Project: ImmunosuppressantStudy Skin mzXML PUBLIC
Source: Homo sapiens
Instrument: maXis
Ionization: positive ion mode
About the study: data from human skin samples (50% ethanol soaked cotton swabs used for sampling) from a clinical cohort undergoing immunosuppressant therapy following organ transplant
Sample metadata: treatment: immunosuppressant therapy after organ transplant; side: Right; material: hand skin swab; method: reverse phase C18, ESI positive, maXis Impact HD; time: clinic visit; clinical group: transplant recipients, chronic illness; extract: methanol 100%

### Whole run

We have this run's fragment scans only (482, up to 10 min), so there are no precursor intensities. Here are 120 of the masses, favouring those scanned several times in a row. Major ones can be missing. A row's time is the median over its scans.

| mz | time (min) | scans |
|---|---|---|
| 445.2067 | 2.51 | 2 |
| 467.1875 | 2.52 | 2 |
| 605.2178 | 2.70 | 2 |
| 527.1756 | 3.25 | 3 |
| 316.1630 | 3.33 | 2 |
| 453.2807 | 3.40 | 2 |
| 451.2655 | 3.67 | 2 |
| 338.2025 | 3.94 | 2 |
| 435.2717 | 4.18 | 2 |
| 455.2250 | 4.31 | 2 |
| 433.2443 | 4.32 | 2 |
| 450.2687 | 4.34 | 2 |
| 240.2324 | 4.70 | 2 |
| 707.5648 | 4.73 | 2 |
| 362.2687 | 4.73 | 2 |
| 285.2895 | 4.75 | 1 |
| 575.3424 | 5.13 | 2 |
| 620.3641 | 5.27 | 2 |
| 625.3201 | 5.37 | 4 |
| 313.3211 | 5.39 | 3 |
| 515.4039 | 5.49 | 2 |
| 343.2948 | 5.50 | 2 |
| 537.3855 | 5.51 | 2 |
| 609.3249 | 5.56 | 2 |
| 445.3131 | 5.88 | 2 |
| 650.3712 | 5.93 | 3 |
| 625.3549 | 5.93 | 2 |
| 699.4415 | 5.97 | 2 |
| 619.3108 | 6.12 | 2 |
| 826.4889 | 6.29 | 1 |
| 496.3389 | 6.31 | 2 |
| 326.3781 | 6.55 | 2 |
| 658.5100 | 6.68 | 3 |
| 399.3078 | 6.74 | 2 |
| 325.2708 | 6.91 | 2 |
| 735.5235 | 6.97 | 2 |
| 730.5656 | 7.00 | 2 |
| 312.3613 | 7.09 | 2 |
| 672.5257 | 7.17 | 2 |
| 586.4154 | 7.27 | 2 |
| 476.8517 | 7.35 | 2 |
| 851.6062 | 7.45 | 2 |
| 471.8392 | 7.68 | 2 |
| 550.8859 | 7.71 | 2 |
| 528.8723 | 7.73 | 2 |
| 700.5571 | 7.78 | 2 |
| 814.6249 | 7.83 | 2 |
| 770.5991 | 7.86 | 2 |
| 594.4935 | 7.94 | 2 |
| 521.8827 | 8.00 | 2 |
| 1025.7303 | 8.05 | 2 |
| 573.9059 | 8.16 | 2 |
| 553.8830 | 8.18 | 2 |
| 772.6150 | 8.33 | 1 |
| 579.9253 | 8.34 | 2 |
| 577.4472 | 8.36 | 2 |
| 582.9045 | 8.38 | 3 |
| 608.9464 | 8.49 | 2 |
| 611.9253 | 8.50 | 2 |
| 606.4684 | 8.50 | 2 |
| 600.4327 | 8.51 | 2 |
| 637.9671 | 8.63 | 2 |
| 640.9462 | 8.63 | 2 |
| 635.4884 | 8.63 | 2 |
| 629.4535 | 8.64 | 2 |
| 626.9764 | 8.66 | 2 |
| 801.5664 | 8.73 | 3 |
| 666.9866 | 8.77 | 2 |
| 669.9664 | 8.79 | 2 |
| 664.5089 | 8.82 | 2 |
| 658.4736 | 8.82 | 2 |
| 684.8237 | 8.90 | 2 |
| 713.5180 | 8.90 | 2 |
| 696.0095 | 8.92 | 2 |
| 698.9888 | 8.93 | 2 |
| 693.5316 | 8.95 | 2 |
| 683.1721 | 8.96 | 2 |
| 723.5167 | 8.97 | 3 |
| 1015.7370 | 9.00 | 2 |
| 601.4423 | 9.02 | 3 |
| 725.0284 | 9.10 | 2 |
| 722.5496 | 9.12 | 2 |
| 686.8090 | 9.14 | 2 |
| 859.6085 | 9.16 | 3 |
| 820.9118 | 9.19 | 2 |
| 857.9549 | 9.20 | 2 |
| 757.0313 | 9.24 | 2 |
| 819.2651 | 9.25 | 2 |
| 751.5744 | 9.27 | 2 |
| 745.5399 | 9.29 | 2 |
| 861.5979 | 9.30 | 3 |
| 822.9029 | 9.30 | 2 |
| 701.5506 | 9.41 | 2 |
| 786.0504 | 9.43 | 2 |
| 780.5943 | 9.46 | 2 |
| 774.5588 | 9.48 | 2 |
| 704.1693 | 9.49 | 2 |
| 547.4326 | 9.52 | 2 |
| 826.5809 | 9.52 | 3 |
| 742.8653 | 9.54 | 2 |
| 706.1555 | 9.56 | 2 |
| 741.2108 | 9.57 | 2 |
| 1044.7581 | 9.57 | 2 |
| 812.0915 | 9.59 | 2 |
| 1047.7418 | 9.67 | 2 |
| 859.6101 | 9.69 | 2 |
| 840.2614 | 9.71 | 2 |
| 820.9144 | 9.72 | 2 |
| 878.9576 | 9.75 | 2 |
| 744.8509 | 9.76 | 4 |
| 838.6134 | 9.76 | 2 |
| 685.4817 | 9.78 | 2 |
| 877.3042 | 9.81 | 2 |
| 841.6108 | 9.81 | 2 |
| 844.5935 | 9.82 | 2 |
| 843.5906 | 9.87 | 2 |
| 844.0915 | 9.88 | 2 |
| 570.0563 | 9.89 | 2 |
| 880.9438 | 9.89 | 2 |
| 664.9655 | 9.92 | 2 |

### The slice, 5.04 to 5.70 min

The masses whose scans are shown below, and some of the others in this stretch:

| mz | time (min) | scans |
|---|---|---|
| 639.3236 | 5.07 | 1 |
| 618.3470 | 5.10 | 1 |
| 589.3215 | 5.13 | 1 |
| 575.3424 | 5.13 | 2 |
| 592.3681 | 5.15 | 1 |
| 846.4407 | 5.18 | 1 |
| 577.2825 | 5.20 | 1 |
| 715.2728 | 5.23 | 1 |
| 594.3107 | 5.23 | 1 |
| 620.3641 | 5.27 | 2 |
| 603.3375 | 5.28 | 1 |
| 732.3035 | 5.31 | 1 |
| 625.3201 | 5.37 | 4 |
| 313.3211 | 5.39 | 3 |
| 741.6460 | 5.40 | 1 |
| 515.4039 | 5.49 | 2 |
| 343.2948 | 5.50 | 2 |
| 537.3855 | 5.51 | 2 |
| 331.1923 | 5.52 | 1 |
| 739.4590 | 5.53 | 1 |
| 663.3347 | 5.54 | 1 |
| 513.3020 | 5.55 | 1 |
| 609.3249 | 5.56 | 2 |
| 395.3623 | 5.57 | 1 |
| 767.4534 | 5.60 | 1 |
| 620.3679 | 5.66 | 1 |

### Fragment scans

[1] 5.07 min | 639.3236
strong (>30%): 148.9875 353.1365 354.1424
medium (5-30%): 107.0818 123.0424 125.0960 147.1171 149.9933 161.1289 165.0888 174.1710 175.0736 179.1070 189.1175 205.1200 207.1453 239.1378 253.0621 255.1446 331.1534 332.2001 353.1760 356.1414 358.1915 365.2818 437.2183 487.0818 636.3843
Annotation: Low-mass fragments fit 174.1710 C7H20N5+, 147.1171 C11H15+.

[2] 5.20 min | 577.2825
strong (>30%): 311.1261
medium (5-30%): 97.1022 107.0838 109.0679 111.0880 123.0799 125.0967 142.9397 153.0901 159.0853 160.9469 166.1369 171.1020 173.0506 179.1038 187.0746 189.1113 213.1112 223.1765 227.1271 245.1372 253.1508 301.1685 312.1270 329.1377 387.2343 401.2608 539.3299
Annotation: Low-mass fragments fit 125.0967 C8H13O+, 97.1022 C7H13+.

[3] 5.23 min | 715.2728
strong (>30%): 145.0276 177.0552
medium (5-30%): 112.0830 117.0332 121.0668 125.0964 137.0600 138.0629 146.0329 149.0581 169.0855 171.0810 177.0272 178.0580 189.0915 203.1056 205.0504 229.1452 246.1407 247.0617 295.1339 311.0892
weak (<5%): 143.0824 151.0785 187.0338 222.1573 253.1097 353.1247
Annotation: Best ion formula, uncertain: C40H43O12+.
Peak assignments:
m/z 117.0332 C8H5O+
m/z 125.0964 C8H13O+
m/z 137.0600 C8H9O2+
m/z 145.0276 C9H5O2+
m/z 169.0855 C9H13O3+
m/z 171.0810 C12H11O+
m/z 177.0552 C10H9O3+
m/z 189.0915 C12H13O2+
m/z 203.1056 C13H15O2+
m/z 205.0504 C11H9O4+
m/z 247.0617 C13H11O5+
m/z 295.1339 C19H19O3+
m/z 353.1247 C17H21O8+

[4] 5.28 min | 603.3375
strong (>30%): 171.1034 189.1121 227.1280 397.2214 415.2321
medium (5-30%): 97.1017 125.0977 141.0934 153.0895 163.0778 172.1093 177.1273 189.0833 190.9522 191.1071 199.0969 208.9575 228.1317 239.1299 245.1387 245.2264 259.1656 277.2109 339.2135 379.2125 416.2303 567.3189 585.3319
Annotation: Best ion formula, uncertain: C30H51O12+.
Peak assignments:
m/z 97.1017 C7H13+
m/z 177.1273 C12H17O+
m/z 189.1121 C9H17O4+
m/z 191.1071 C12H15O2+
m/z 199.0969 C10H15O4+
m/z 227.1280 C12H19O4+
m/z 245.1387 C12H21O5+
m/z 245.2264 C18H29+
m/z 379.2125 C21H31O6+
m/z 397.2214 C21H33O7+
m/z 415.2321 C21H35O8+ loss of C9H16O4
m/z 567.3189 C30H47O10+ loss of 2 H2O

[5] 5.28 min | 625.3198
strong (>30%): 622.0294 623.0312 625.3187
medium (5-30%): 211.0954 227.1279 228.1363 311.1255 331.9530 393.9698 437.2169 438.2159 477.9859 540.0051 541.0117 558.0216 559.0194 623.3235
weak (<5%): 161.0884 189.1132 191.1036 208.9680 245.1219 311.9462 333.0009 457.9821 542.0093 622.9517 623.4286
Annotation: The ion is C30H50NaO12+. Much of the strong signal is not assigned to this ion.

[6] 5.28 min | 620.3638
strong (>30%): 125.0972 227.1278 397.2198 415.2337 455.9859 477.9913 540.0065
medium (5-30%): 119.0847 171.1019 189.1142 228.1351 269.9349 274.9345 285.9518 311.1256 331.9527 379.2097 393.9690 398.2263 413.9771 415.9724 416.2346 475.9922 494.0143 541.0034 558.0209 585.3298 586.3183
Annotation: The ion is C30H54NO12+. Much of the strong signal is not assigned to this ion.

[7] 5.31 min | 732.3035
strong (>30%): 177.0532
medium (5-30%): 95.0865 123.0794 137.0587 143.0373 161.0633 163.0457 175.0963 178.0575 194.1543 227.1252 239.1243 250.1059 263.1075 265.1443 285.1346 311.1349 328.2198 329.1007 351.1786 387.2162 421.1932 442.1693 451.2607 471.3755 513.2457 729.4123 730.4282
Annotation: Best ion formula, uncertain: C40H46NO12+. A better scan would help confirm this.

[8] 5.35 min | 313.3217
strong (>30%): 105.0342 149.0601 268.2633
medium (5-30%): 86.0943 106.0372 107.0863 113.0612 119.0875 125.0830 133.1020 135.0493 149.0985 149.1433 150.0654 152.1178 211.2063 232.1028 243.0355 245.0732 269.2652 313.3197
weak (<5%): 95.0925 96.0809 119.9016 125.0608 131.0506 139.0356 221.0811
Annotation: Best ion formula, uncertain: C19H41N2O+.

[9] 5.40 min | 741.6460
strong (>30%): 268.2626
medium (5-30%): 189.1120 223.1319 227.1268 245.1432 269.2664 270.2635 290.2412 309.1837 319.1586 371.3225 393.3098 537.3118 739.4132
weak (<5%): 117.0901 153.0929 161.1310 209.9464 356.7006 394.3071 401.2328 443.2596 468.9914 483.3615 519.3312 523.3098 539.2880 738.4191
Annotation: Best ion formula, uncertain: C42H85N4O6+. A better scan would help confirm this.
Peak assignments:
m/z 189.1120 C9H17O4+
m/z 268.2626 C17H34NO+
m/z 394.3071 C22H40N3O3+

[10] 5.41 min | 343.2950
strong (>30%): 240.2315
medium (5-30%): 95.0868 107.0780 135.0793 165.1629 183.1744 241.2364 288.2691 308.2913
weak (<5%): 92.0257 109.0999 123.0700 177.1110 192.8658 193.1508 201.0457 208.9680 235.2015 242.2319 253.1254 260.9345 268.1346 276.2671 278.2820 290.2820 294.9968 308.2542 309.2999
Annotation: The ion is C19H39N2O3+. A better scan would help confirm this.
Peak assignments:
m/z 165.1629 C12H21+ loss of C7H18N2O3
m/z 183.1744 C12H23O+ loss of C7H16N2O2
m/z 235.2015 C11H27N2O3+ loss of C8H12
m/z 240.2315 C15H30NO+ loss of C4H9NO2

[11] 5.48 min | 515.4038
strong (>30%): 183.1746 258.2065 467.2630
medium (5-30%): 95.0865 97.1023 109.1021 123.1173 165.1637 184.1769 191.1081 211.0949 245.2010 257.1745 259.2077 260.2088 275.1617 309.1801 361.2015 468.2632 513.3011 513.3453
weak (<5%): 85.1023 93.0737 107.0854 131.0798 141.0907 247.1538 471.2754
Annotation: Possibly a dimer of the ion at 258.2065. Low-mass fragments fit 165.1637 C12H21+, 123.1173 C9H15+, 109.1021 C8H13+, 95.0865 C7H11+.

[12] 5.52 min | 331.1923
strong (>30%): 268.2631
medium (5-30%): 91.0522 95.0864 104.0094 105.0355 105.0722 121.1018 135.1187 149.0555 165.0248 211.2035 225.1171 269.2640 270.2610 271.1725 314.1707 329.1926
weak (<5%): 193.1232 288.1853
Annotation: Low-mass fragments fit 121.1018 C9H13+, 95.0864 C7H11+.

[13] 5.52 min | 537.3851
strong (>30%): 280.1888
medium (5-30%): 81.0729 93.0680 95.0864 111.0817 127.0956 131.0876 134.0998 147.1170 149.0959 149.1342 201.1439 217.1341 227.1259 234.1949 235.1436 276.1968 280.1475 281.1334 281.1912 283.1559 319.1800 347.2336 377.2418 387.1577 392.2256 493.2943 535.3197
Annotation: Low-mass fragments fit 147.1170 C11H15+, 95.0864 C7H11+.

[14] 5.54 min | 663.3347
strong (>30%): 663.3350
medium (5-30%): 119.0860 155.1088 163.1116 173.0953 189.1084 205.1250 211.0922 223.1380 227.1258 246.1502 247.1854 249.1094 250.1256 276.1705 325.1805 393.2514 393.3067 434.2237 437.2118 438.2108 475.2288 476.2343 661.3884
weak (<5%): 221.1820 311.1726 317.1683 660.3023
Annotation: Best ion formula, uncertain: C33H52NaO12+. This ion alone may not settle the call.

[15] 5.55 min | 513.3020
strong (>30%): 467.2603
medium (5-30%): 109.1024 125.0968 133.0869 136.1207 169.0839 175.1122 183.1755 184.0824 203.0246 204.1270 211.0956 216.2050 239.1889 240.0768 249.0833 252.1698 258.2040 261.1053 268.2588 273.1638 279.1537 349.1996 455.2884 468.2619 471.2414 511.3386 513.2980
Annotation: Neutral losses: C2H6O to 467.2603. Low-mass fragments fit 133.0869 C6H13O3+, 125.0968 C8H13O+.

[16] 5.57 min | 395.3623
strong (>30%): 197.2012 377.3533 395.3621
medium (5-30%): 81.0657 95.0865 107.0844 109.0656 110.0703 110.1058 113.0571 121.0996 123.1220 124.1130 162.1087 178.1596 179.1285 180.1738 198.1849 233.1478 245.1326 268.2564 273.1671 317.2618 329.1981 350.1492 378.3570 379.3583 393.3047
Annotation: Best ion formula, uncertain: C24H47N2O2+.
Peak assignments:
m/z 95.0865 C7H11+
m/z 109.0656 C7H9O+
m/z 124.1130 C8H14N+
m/z 178.1596 C12H20N+
m/z 180.1738 C12H22N+
m/z 197.2012 C12H25N2+ loss of C12H22O2
m/z 198.1849 C12H24NO+ loss of C12H23NO
m/z 377.3533 C24H45N2O+ loss of H2O
m/z 395.3621 C24H47N2O2+ (precursor)

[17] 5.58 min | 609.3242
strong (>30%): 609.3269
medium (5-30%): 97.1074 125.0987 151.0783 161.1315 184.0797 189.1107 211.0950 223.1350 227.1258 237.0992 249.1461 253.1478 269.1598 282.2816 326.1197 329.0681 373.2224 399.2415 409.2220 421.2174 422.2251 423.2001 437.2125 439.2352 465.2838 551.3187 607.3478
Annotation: Best ion formula, uncertain: C30H50NaO11+.
Peak assignments:
m/z 161.1315 C12H17+
m/z 211.0950 C9H16NaO4+
m/z 227.1258 C10H20NaO4+
m/z 249.1461 C13H22NaO3+
m/z 269.1598 C11H25O7+
m/z 373.2224 C19H33O7+
m/z 421.2174 C21H34NaO7+ loss of C9H16O4
m/z 422.2251 C21H35NaO7+•
m/z 437.2125 C21H34NaO8+ loss of C9H16O3
m/z 439.2352 C23H35O8+ loss of C7H15NaO3
m/z 609.3269 C30H50NaO11+ (precursor)

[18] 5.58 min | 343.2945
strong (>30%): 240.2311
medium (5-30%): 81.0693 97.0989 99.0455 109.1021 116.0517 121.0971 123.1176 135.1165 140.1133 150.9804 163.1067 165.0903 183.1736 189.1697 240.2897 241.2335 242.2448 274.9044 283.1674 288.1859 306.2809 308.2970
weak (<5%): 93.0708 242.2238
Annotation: The ion is C19H39N2O3+.
Peak assignments:
m/z 81.0693 C6H9+
m/z 93.0708 C7H9+
m/z 109.1021 C8H13+
m/z 121.0971 C4H13N2O2+
m/z 123.1176 C9H15+
m/z 135.1165 C10H15+
m/z 163.1067 C6H15N2O3+ loss of C13H24
m/z 165.0903 C10H13O2+
m/z 183.1736 C12H23O+ loss of C7H16N2O2
m/z 240.2311 C15H30NO+ loss of C4H9NO2

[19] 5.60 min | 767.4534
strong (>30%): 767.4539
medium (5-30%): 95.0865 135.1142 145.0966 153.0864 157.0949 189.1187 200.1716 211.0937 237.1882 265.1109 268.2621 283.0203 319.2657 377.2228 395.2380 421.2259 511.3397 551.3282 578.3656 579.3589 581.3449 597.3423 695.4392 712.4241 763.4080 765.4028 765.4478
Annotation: Best ion formula, uncertain: C39H68NaO13+. This ion alone may not settle the call.

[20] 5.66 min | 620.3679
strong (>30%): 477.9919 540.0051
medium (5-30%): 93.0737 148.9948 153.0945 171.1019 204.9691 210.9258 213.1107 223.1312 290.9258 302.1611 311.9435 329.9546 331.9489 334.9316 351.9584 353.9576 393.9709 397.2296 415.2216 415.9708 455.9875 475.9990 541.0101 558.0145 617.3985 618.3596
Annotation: The ion is C30H54NO12+. A better scan would help confirm this. Much of the strong signal is not assigned to this ion.

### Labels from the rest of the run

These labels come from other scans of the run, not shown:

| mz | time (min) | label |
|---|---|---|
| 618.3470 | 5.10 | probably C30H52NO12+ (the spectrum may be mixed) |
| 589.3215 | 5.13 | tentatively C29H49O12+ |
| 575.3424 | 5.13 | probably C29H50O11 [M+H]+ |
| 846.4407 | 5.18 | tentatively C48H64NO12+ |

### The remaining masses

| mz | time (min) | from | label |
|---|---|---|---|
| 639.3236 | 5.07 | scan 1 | not assigned |
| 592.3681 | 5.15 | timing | probably [M+NH4]+ of the molecule that gives 575.3424 (C29H50O11) |
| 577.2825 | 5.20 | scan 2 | not assigned |
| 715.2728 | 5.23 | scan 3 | tentatively C40H43O12+ |
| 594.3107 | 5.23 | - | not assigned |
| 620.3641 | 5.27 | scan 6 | probably C30H54NO12+ (the spectrum may be mixed) |
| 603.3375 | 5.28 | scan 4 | tentatively C30H51O12+ |
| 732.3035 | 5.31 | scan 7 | tentatively C40H46NO12+ |
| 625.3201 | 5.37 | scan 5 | probably C30H50NaO12+ (the spectrum may be mixed) |
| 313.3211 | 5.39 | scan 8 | tentatively C19H41N2O+ |
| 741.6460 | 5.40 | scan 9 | tentatively C42H85N4O6+ |
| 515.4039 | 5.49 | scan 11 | not assigned |
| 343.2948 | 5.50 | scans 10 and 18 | probably C19H39N2O3+ |
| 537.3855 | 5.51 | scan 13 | not assigned |
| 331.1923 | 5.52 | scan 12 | not assigned |
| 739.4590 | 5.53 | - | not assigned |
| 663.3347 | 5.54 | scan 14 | tentatively C33H52NaO12+ |
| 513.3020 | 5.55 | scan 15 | not assigned |
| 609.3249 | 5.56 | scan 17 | tentatively C30H50NaO11+ |
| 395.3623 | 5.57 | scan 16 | tentatively C24H47N2O2+ |
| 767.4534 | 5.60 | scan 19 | tentatively C39H68NaO13+ |
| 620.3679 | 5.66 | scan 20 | probably C30H54NO12+ (the spectrum may be mixed) |

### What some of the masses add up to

- At 5.13 min, 2 masses probably come from one molecule, C29H50O11: 575.3424 [M+H]+ and 592.3681 [M+NH4]+.